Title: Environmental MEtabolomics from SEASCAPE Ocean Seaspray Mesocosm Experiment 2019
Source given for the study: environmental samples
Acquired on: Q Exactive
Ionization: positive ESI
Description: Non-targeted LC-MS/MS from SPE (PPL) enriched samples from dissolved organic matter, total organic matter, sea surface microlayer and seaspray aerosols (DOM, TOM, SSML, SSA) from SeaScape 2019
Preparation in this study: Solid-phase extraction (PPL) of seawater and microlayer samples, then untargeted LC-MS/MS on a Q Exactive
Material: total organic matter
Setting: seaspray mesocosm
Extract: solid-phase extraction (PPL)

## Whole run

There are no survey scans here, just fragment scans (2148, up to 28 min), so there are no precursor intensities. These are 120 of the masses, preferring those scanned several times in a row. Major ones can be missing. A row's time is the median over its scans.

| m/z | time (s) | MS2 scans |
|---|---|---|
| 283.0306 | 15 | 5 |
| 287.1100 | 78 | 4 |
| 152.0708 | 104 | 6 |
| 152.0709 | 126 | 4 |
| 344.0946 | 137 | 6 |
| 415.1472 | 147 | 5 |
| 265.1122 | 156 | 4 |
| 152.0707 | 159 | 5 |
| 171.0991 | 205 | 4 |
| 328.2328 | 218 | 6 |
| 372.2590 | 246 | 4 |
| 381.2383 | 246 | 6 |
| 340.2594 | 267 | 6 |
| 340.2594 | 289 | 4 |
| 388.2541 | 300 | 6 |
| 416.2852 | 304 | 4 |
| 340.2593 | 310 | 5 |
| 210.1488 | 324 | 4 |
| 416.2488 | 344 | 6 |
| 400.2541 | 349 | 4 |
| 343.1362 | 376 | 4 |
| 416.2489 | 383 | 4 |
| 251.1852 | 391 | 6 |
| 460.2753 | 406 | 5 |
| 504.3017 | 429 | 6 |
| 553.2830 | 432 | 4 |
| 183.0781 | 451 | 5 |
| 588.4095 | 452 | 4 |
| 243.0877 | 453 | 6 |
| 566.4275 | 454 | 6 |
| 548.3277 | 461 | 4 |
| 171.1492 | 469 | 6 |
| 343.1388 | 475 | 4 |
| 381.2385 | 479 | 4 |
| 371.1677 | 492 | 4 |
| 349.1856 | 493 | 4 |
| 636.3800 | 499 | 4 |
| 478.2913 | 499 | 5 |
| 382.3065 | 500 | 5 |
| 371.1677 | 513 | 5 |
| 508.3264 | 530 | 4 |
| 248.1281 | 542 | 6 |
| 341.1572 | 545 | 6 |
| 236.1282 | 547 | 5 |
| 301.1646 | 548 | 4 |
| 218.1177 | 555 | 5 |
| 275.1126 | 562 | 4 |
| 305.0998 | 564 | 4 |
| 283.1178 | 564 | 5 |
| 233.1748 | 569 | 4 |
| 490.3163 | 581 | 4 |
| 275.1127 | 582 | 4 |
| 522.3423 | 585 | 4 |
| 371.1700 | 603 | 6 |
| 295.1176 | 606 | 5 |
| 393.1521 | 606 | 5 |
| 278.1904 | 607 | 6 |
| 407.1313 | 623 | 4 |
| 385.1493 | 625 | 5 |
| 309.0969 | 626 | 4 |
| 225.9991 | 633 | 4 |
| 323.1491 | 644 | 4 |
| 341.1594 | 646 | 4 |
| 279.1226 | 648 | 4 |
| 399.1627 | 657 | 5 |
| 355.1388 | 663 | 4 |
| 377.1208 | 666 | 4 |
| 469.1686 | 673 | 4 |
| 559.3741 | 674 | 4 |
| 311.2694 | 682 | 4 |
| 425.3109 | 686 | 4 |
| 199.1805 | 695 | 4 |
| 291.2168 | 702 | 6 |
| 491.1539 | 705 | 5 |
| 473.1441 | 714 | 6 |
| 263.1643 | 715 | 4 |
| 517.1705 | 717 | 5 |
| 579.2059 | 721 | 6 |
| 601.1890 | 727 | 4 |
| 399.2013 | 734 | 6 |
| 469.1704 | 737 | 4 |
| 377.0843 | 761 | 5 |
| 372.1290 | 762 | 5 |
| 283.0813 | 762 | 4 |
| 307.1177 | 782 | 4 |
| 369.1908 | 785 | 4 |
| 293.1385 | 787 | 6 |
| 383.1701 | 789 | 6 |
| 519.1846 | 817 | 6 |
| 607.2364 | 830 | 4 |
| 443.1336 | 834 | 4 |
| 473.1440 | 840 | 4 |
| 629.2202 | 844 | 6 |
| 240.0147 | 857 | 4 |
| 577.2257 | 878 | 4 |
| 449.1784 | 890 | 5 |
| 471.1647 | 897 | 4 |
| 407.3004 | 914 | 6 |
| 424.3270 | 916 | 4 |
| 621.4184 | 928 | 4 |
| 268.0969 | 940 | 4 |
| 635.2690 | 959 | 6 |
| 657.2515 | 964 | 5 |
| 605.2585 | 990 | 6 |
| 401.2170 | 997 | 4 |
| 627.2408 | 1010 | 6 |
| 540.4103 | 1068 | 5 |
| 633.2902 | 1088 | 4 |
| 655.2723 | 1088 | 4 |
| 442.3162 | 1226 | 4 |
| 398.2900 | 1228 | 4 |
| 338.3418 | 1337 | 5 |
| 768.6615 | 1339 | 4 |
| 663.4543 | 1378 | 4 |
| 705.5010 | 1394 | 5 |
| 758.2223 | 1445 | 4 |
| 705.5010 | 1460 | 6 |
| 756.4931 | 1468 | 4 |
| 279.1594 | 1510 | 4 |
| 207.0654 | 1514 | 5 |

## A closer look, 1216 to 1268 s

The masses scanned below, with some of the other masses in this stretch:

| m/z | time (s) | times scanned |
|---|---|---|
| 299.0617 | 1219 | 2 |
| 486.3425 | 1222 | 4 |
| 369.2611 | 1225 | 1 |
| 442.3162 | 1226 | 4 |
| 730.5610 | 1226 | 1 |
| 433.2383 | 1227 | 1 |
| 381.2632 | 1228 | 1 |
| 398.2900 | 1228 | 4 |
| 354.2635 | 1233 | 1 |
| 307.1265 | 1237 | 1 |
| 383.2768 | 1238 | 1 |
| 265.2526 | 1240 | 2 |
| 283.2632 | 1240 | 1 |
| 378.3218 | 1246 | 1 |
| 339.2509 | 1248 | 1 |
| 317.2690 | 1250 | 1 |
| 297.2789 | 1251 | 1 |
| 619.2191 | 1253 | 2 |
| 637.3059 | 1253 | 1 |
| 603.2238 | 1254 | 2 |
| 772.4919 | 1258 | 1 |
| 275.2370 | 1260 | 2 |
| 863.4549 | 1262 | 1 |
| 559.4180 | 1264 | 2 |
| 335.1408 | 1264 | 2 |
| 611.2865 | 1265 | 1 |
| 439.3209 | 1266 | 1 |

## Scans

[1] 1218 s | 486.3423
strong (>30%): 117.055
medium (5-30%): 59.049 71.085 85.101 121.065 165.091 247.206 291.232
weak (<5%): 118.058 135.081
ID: [M+NH4]+ of C26H44O7; a weak lead is CCCCCCCCCc1ccc(OCCOCCOCCOCCOCC(=O)OC)cc1 or something close to it. Confidence 0.52.
Fragment ions:
291.232 C19H31O2+
247.206 C17H27O+
165.091 C10H13O2+
135.081 C9H11O+
121.065 C8H9O+
117.055 C5H9O3+
85.101 C6H13+
71.085 C5H11+
59.049 C3H7O+
Ranked candidates for C26H44O7 [M+NH4]+:
CCCCCCCCCc1ccc(OCCOCCOCCOCCOCC(=O)OC)cc1 0.27
other 0.73

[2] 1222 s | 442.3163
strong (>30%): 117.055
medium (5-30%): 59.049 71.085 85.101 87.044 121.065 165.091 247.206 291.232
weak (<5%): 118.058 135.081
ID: [M+NH4]+ of C24H40O6; a weak lead is CCCCCCCCCc1ccc(OCCOCCOCCOCC(=O)OC)cc1 or something close to it. Confidence 0.52.
Fragment ions:
291.232 C19H31O2+
247.206 C17H27O+
165.091 C10H13O2+
135.081 C9H11O+
121.065 C8H9O+
117.055 C5H9O3+
87.044 C4H7O2+
85.101 C6H13+
71.085 C5H11+
59.049 C3H7O+
Ranked candidates for C24H40O6 [M+NH4]+:
CCCCCCCCCc1ccc(OCCOCCOCCOCC(=O)OC)cc1 0.43
CCCCCCC(C)(C)c1ccc(OCCOCCOCCOCC(=O)OC)cc1 (in silico) 0.04
other 0.53

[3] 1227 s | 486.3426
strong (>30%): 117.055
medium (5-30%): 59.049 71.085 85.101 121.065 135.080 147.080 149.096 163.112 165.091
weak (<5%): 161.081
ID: [M+NH4]+ of C26H44O7; a weak lead is CCCCCCCCCc1ccc(OCCOCCOCCOCCOCC(=O)OC)cc1 or something close to it. Confidence 0.52.
Fragment ions:
165.091 C10H13O2+
163.112 C11H15O+
161.081 C7H13O4+
149.096 C10H13O+
147.080 C10H11O+
135.080 C9H11O+
121.065 C8H9O+
117.055 C5H9O3+
85.101 C6H13+
71.085 C5H11+
59.049 C3H7O+
Ranked candidates for C26H44O7 [M+NH4]+:
CCCCCCCCCc1ccc(OCCOCCOCCOCCOCC(=O)OC)cc1 0.27
other 0.73

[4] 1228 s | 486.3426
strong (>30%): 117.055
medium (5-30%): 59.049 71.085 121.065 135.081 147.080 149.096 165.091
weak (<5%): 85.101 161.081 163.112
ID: [M+NH4]+ of C26H44O7; a weak lead is CCCCCCCCCc1ccc(OCCOCCOCCOCCOCC(=O)OC)cc1 or something close to it. Confidence 0.52.
Fragment ions:
165.091 C10H13O2+
163.112 C11H15O+
161.081 C7H13O4+
149.096 C10H13O+
147.080 C10H11O+
135.081 C9H11O+
121.065 C8H9O+
117.055 C5H9O3+
85.101 C6H13+
71.085 C5H11+
59.049 C3H7O+
Ranked candidates for C26H44O7 [M+NH4]+:
CCCCCCCCCc1ccc(OCCOCCOCCOCCOCC(=O)OC)cc1 0.27
other 0.73

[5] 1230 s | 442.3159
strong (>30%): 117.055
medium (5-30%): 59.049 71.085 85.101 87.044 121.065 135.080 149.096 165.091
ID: [M+NH4]+ of C24H40O6; a weak lead is CCCCCCCCCc1ccc(OCCOCCOCCOCC(=O)OC)cc1 or something close to it. Confidence 0.52.
Fragment ions:
165.091 C10H13O2+
149.096 C10H13O+
135.080 C9H11O+
121.065 C8H9O+
117.055 C5H9O3+
87.044 C4H7O2+
85.101 C6H13+
71.085 C5H11+
59.049 C3H7O+
Ranked candidates for C24H40O6 [M+NH4]+:
CCCCCCCCCc1ccc(OCCOCCOCCOCC(=O)OC)cc1 0.43
CCCCCCC(C)(C)c1ccc(OCCOCCOCCOCC(=O)OC)cc1 (in silico) 0.04
other 0.53

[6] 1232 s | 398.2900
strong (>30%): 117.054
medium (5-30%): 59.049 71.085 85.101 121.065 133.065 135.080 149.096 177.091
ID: Ion formula C22H40NO5+; adduct and structure open. Confidence 1.00.
Fragment ions:
177.091 C11H13O2+
149.096 C10H13O+
135.080 C9H11O+
133.065 C9H9O+
121.065 C8H9O+
117.054 C5H9O3+
85.101 C6H13+
71.085 C5H11+
59.049 C3H7O+

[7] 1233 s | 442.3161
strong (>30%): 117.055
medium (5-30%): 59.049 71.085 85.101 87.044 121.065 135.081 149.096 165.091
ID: [M+NH4]+ of C24H40O6; a weak lead is CCCCCCCCCc1ccc(OCCOCCOCCOCC(=O)OC)cc1 or something close to it. Confidence 0.52. Likely class: Phenol ethers.
Fragment ions:
165.091 C10H13O2+
149.096 C10H13O+
135.081 C9H11O+
121.065 C8H9O+
117.055 C5H9O3+
87.044 C4H7O2+
85.101 C6H13+
71.085 C5H11+
59.049 C3H7O+
Ranked candidates for C24H40O6 [M+NH4]+:
CCCCCCCCCc1ccc(OCCOCCOCCOCC(=O)OC)cc1 0.43
CCCCCCC(C)(C)c1ccc(OCCOCCOCCOCC(=O)OC)cc1 (in silico) 0.04
other 0.53

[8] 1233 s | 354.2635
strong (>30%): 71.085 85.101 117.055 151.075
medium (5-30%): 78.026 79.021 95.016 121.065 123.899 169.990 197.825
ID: Likely formula C20H32O4 ([M+NH4]+, ion C20H36NO4+). Confidence 0.93.
Fragment ions:
151.075 C9H11O2+
121.065 C8H9O+
117.055 C5H9O3+
85.101 C6H13+
71.085 C5H11+

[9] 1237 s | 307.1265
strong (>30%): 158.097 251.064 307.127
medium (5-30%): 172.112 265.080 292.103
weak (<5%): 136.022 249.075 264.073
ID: Likely formula C19H18N2S ([M+H]+, ion C19H19N2S+). Confidence 0.91. Likely class: Quinolines and derivatives.
Fragment ions:
307.127 precursor
251.064 C15H11N2S+
172.112 C12H14N+
158.097 C11H12N+
136.022 C7H6NS+
Ranked candidates for C19H18N2S [M+H]+:
2-(2,2,4-trimethylquinolin-1-yl)-1,3-benzothiazole, CC1=CC(C)(C)N(c2nc3ccccc3s2)c2ccccc21 0.36
other 0.64

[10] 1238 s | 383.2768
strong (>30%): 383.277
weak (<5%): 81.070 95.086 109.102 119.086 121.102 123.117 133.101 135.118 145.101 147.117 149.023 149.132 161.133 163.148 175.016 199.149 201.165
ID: Best ion formula, uncertain: C20H40NaO5+. This ion alone may not settle the call. Confidence 0.56.
Fragment ions:
383.277 precursor
201.165 C15H21+
199.149 C15H19+
163.148 C12H19+
161.133 C12H17+
149.132 C11H17+
147.117 C11H15+
145.101 C11H13+
135.118 C10H15+
133.101 C10H13+
123.117 C9H15+
121.102 C9H13+
119.086 C9H11+
109.102 C8H13+
95.086 C7H11+
81.070 C6H9+

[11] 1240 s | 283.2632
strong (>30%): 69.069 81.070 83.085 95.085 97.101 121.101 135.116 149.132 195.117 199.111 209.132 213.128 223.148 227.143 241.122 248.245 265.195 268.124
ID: Best ion formula, uncertain: C18H35O2+.

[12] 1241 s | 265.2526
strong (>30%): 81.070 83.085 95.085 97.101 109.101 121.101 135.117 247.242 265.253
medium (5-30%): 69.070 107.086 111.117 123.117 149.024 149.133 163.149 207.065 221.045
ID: Likely formula C18H34O2 ([M+H-H2O]+, ion C18H33O+). Confidence 0.80.
Fragment ions:
265.253 precursor
247.242 C18H31+
163.149 C12H19+
149.133 C11H17+
135.117 C10H15+
123.117 C9H15+
121.101 C9H13+
111.117 C8H15+
109.101 C8H13+
107.086 C8H11+
97.101 C7H13+
95.085 C7H11+
83.085 C6H11+
81.070 C6H9+
69.070 C5H9+

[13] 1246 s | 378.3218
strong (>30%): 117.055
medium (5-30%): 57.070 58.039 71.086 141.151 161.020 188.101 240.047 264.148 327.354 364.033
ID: Likely formula C20H40O5 ([M+NH4]+, ion C20H44NO5+). A better scan would help confirm this. Confidence 0.84.
Fragment ions:
117.055 C5H9O3+
71.086 C5H11+
57.070 C4H9+
Ranked candidates for C20H40O5 [M+NH4]+:
methyl 2-[2-(2-tridecoxyethoxy)ethoxy]acetate, CCCCCCCCCCCCCOCCOCCOCC(=O)OC 0.43
other 0.57

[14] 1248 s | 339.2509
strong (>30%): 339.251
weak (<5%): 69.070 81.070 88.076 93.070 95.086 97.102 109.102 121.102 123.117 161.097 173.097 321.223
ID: [M+Na]+ of C18H36O4; a weak lead is 9,10-Dihydroxystearic acid, CCCCCCCCC(O)C(O)CCCCCCCC(=O)O or something close to it. A better scan would help confirm this. Confidence 0.57.
Fragment ions:
339.251 precursor
123.117 C9H15+
121.102 C9H13+
109.102 C8H13+
97.102 C7H13+
95.086 C7H11+
93.070 C7H9+
81.070 C6H9+
69.070 C5H9+

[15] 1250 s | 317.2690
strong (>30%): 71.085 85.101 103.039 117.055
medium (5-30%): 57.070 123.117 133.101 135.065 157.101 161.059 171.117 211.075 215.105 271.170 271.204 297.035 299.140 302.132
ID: Elutes with scan 14, and together they fit one molecule, C18H36O4, as [M+Na]+ there and [M+H]+ here. That would make the ion C18H37O4+.
Fragment ions:
135.065 C5H11O4+
133.101 C10H13+
123.117 C9H15+
117.055 C5H9O3+
103.039 C4H7O3+
85.101 C6H13+
71.085 C5H11+
57.070 C4H9+

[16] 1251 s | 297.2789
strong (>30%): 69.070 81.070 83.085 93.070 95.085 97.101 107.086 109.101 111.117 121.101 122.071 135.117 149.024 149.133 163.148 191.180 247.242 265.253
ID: Likely formula C19H36O2 ([M+H]+, ion C19H37O2+). Confidence 0.83.
Fragment ions:
265.253 C18H33O+
247.242 C18H31+
163.148 C12H19+
149.133 C11H17+
135.117 C10H15+
121.101 C9H13+
111.117 C8H15+
109.101 C8H13+
107.086 C8H11+
97.101 C7H13+
95.085 C7H11+
93.070 C7H9+
83.085 C6H11+
81.070 C6H9+
69.070 C5H9+

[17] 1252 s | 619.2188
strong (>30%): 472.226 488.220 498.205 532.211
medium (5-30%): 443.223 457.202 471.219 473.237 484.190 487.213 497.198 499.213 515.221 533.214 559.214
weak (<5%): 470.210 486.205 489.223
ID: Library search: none. Tentative formulas, best first: C26H44KO12S+, score 0.08.

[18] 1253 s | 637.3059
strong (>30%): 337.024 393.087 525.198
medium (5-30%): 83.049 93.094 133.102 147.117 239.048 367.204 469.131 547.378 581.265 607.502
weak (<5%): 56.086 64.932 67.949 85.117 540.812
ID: [M+H]+ of C33H50O8P2; best candidate, uncertain: CC(C)(C)c1ccc(OP2(=O)OCC3(CO2)COP(=O)(Oc2ccc(C(C)(C)C)cc2C(C)(C)C)OC3)c(C(C)(C)C)c1. A better scan would help confirm this. Confidence 0.60.
Fragment ions:
393.087 C15H23O8P2+
337.024 C11H15O8P2+
147.117 C11H15+
133.102 C10H13+
83.049 C5H7O+
Ranked candidates for C33H50O8P2 [M+H]+:
CC(C)(C)c1ccc(OP2(=O)OCC3(CO2)COP(=O)(Oc2ccc(C(C)(C)C)cc2C(C)(C)C)OC3)c(C(C)(C)C)c1 0.60
other 0.40

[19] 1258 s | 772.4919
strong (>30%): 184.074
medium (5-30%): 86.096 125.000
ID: [M+H]+ of PC 36:9, C44H70NO8P (rule-based lipid annotation).
Fragment ions:
184.074 C5H15NO4P+
125.000 C2H6O4P+
86.096 C5H12N+

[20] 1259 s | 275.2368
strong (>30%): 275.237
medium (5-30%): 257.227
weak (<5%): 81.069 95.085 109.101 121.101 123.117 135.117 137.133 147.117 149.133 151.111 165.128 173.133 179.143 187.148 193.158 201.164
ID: Ion formula C19H31O+; adduct and structure open. Confidence 1.00.
Fragment ions:
275.237 precursor
257.227 C19H29+
201.164 C15H21+
193.158 C13H21O+
187.148 C14H19+
179.143 C12H19O+
173.133 C13H17+
165.128 C11H17O+
151.111 C10H15O+
149.133 C11H17+
147.117 C11H15+
137.133 C10H17+
135.117 C10H15+
123.117 C9H15+
121.101 C9H13+
109.101 C8H13+
95.085 C7H11+
81.069 C6H9+

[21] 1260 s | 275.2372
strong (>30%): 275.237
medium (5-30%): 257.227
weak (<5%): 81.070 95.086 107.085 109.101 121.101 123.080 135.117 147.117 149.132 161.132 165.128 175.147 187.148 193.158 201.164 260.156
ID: Ion formula C19H31O+; adduct and structure open. Confidence 1.00.
Fragment ions:
275.237 precursor
257.227 C19H29+
201.164 C15H21+
193.158 C13H21O+
187.148 C14H19+
175.147 C13H19+
165.128 C11H17O+
161.132 C12H17+
149.132 C11H17+
147.117 C11H15+
135.117 C10H15+
123.080 C8H11O+
121.101 C9H13+
109.101 C8H13+
107.085 C8H11+
95.086 C7H11+
81.070 C6H9+

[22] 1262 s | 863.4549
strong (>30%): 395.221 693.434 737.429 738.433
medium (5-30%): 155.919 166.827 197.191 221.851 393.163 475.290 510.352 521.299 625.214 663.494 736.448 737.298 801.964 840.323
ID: Ion formula C47H68NaO13+; adduct and structure open. This ion alone may not settle the call.

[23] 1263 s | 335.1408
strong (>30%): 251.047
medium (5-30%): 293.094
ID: Likely formula C18H23O4P ([M+H]+, ion C18H24O4P+). Confidence 0.98.
Fragment ions:
293.094 C15H18O4P+
251.047 C12H12O4P+
Ranked candidates for C18H23O4P [M+H]+:
bis(2-propan-2-ylphenyl) hydrogen phosphate, CC(C)c1ccccc1OP(=O)(O)Oc1ccccc1C(C)C 0.06
bis(4-propan-2-ylphenyl) hydrogen phosphate, CC(C)c1ccc(OP(=O)(O)Oc2ccc(C(C)C)cc2)cc1 0.06
bis(3-propan-2-ylphenyl) hydrogen phosphate, CC(C)c1cccc(OP(=O)(O)Oc2cccc(C(C)C)c2)c1 0.06
other 0.82

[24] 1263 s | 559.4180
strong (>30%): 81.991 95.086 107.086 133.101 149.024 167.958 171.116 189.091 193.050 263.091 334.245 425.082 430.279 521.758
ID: Ion formula C29H60NaO8+; adduct and structure open. This ion alone may not settle the call.

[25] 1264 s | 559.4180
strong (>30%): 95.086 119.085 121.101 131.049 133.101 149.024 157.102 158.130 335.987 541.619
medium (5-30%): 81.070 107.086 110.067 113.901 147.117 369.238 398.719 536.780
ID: Likely formula C29H60O8 ([M+Na]+, ion C29H60NaO8+). Confidence 0.91. Likely class: Organooxygen compounds. This ion alone may not settle the call.
Fragment ions:
157.102 C12H13+
147.117 C11H15+
133.101 C10H13+
131.049 C9H7O+
121.101 C9H13+
119.085 C9H11+
107.086 C8H11+
95.086 C7H11+
81.070 C6H9+

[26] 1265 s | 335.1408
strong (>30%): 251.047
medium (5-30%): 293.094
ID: Likely formula C18H23O4P ([M+H]+, ion C18H24O4P+). Confidence 0.98.
Fragment ions:
293.094 C15H18O4P+
251.047 C12H12O4P+
Ranked candidates for C18H23O4P [M+H]+:
bis(2-propan-2-ylphenyl) hydrogen phosphate, CC(C)c1ccccc1OP(=O)(O)Oc1ccccc1C(C)C 0.06
bis(4-propan-2-ylphenyl) hydrogen phosphate, CC(C)c1ccc(OP(=O)(O)Oc2ccc(C(C)C)cc2)cc1 0.06
bis(3-propan-2-ylphenyl) hydrogen phosphate, CC(C)c1cccc(OP(=O)(O)Oc2cccc(C(C)C)c2)c1 0.06
other 0.82

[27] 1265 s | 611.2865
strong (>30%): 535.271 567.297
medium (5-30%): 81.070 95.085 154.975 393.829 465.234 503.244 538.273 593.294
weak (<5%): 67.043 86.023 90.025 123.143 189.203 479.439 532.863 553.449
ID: Best ion formula, uncertain: C35H39N4O6+. Confidence 0.73.
Fragment ions:
567.297 C34H39N4O4+
535.271 C33H35N4O3+
465.234 C34H29N2+
95.085 C7H11+
86.023 C3H4NO2+
81.070 C6H9+
Ranked candidates for C35H38N4O6 [M+H]+:
CCC1c2cc3[nH]c4c(c3C)C(=O)C(C(=O)O)c4c3nc(cc4[nH]c(cc(n2)C1C)c(C(C)=O)c4C)C(C)C3CCC(=O)OC 0.33
C=Cc1c(C)c2cc3nc(c(CC(=O)OC)c4nc(cc5[nH]c(cc1[nH]2)c(C)c5CC)C(C)=C4C(=O)O)C(CCC(=O)O)C3C 0.10
CCc1c(C)c2[nH]c1=Cc1[nH]c3c(c1C)C(=O)C(C(=O)OC)C3=C1NC(=Cc3[nH]c(c(C=O)c3C)C=2)C(C)C1CCC(=O)OC 0.05
CCC1c2cc3[nH]c4c(c3C)C(=O)C(C(=O)OC)c4c3nc(cc4[nH]c(cc(n2)C1C)c(C(C)=O)c4C)C(C)C3CCC(=O)O 0.05
other 0.47

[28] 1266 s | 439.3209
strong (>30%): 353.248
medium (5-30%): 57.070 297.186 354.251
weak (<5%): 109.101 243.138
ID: Ion formula C29H43O3+; adduct and structure open. Confidence 0.97.
Fragment ions:
353.248 C24H33O2+
297.186 C20H25O2+
243.138 C16H19O2+
109.101 C8H13+
57.070 C4H9+

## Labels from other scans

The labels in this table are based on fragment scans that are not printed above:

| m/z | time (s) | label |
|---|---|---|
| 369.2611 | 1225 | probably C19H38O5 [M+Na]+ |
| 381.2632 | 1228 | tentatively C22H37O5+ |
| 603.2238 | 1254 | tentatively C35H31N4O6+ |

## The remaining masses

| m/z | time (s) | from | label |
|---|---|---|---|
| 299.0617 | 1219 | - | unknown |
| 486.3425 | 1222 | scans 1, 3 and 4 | tentatively CCCCCCCCCc1ccc(OCCOCCOCCOCCOCC(=O)OC)cc1 or an isomer, C26H44O7 [M+NH4]+, usually a lab contaminant |
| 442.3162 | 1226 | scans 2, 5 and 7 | tentatively CCCCCCCCCc1ccc(OCCOCCOCCOCC(=O)OC)cc1 or an isomer, C24H40O6 [M+NH4]+, usually a lab contaminant |
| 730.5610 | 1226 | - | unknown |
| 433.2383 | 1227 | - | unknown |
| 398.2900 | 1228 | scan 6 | C22H40NO5+, in a PEG-type series, so probably a contaminant |
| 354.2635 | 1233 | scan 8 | probably C20H32O4 [M+NH4]+, in a PEG-type series, so probably a contaminant |
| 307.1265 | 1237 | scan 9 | probably C19H18N2S [M+H]+ |
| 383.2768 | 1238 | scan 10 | tentatively C20H40NaO5+ |
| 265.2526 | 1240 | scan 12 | probably C18H34O2 [M+H-H2O]+ |
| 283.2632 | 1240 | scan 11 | tentatively C18H35O2+ |
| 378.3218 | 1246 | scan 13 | probably C20H40O5 [M+NH4]+ |
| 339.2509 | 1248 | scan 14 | tentatively 9,10-Dihydroxystearic acid or an isomer, C18H36O4 [M+Na]+ |
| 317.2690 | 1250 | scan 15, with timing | probably [M+H]+ of the molecule that gives 339.2509 (tentatively 9,10-Dihydroxystearic acid or an isomer) |
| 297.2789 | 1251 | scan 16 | probably C19H36O2 [M+H]+ |
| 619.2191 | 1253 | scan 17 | unknown |
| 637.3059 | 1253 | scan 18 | tentatively CC(C)(C)c1ccc(OP2(=O)OCC3(CO2)COP(=O)(Oc2ccc(C(C)(C)C)cc2C(C)(C)C)OC3)c(C(C)(C)C)c1, C33H50O8P2 [M+H]+, usually a lab contaminant |
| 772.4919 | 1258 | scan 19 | PC 36:9, C44H70NO8P [M+H]+ |
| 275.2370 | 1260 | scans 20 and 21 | C19H31O+ |
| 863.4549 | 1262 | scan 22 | probably C47H68NaO13+ |
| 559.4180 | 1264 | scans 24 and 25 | probably C29H60O8 [M+Na]+ |
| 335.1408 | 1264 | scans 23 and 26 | probably C18H23O4P [M+H]+ |
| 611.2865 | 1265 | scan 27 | tentatively C35H39N4O6+ |
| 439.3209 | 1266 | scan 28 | C29H43O3+ |

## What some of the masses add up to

- At 1248 s, 2 masses probably come from one molecule, tentatively 9,10-Dihydroxystearic acid or an isomer (C18H36O4): 339.2509 [M+Na]+ and 317.2690 [M+H]+.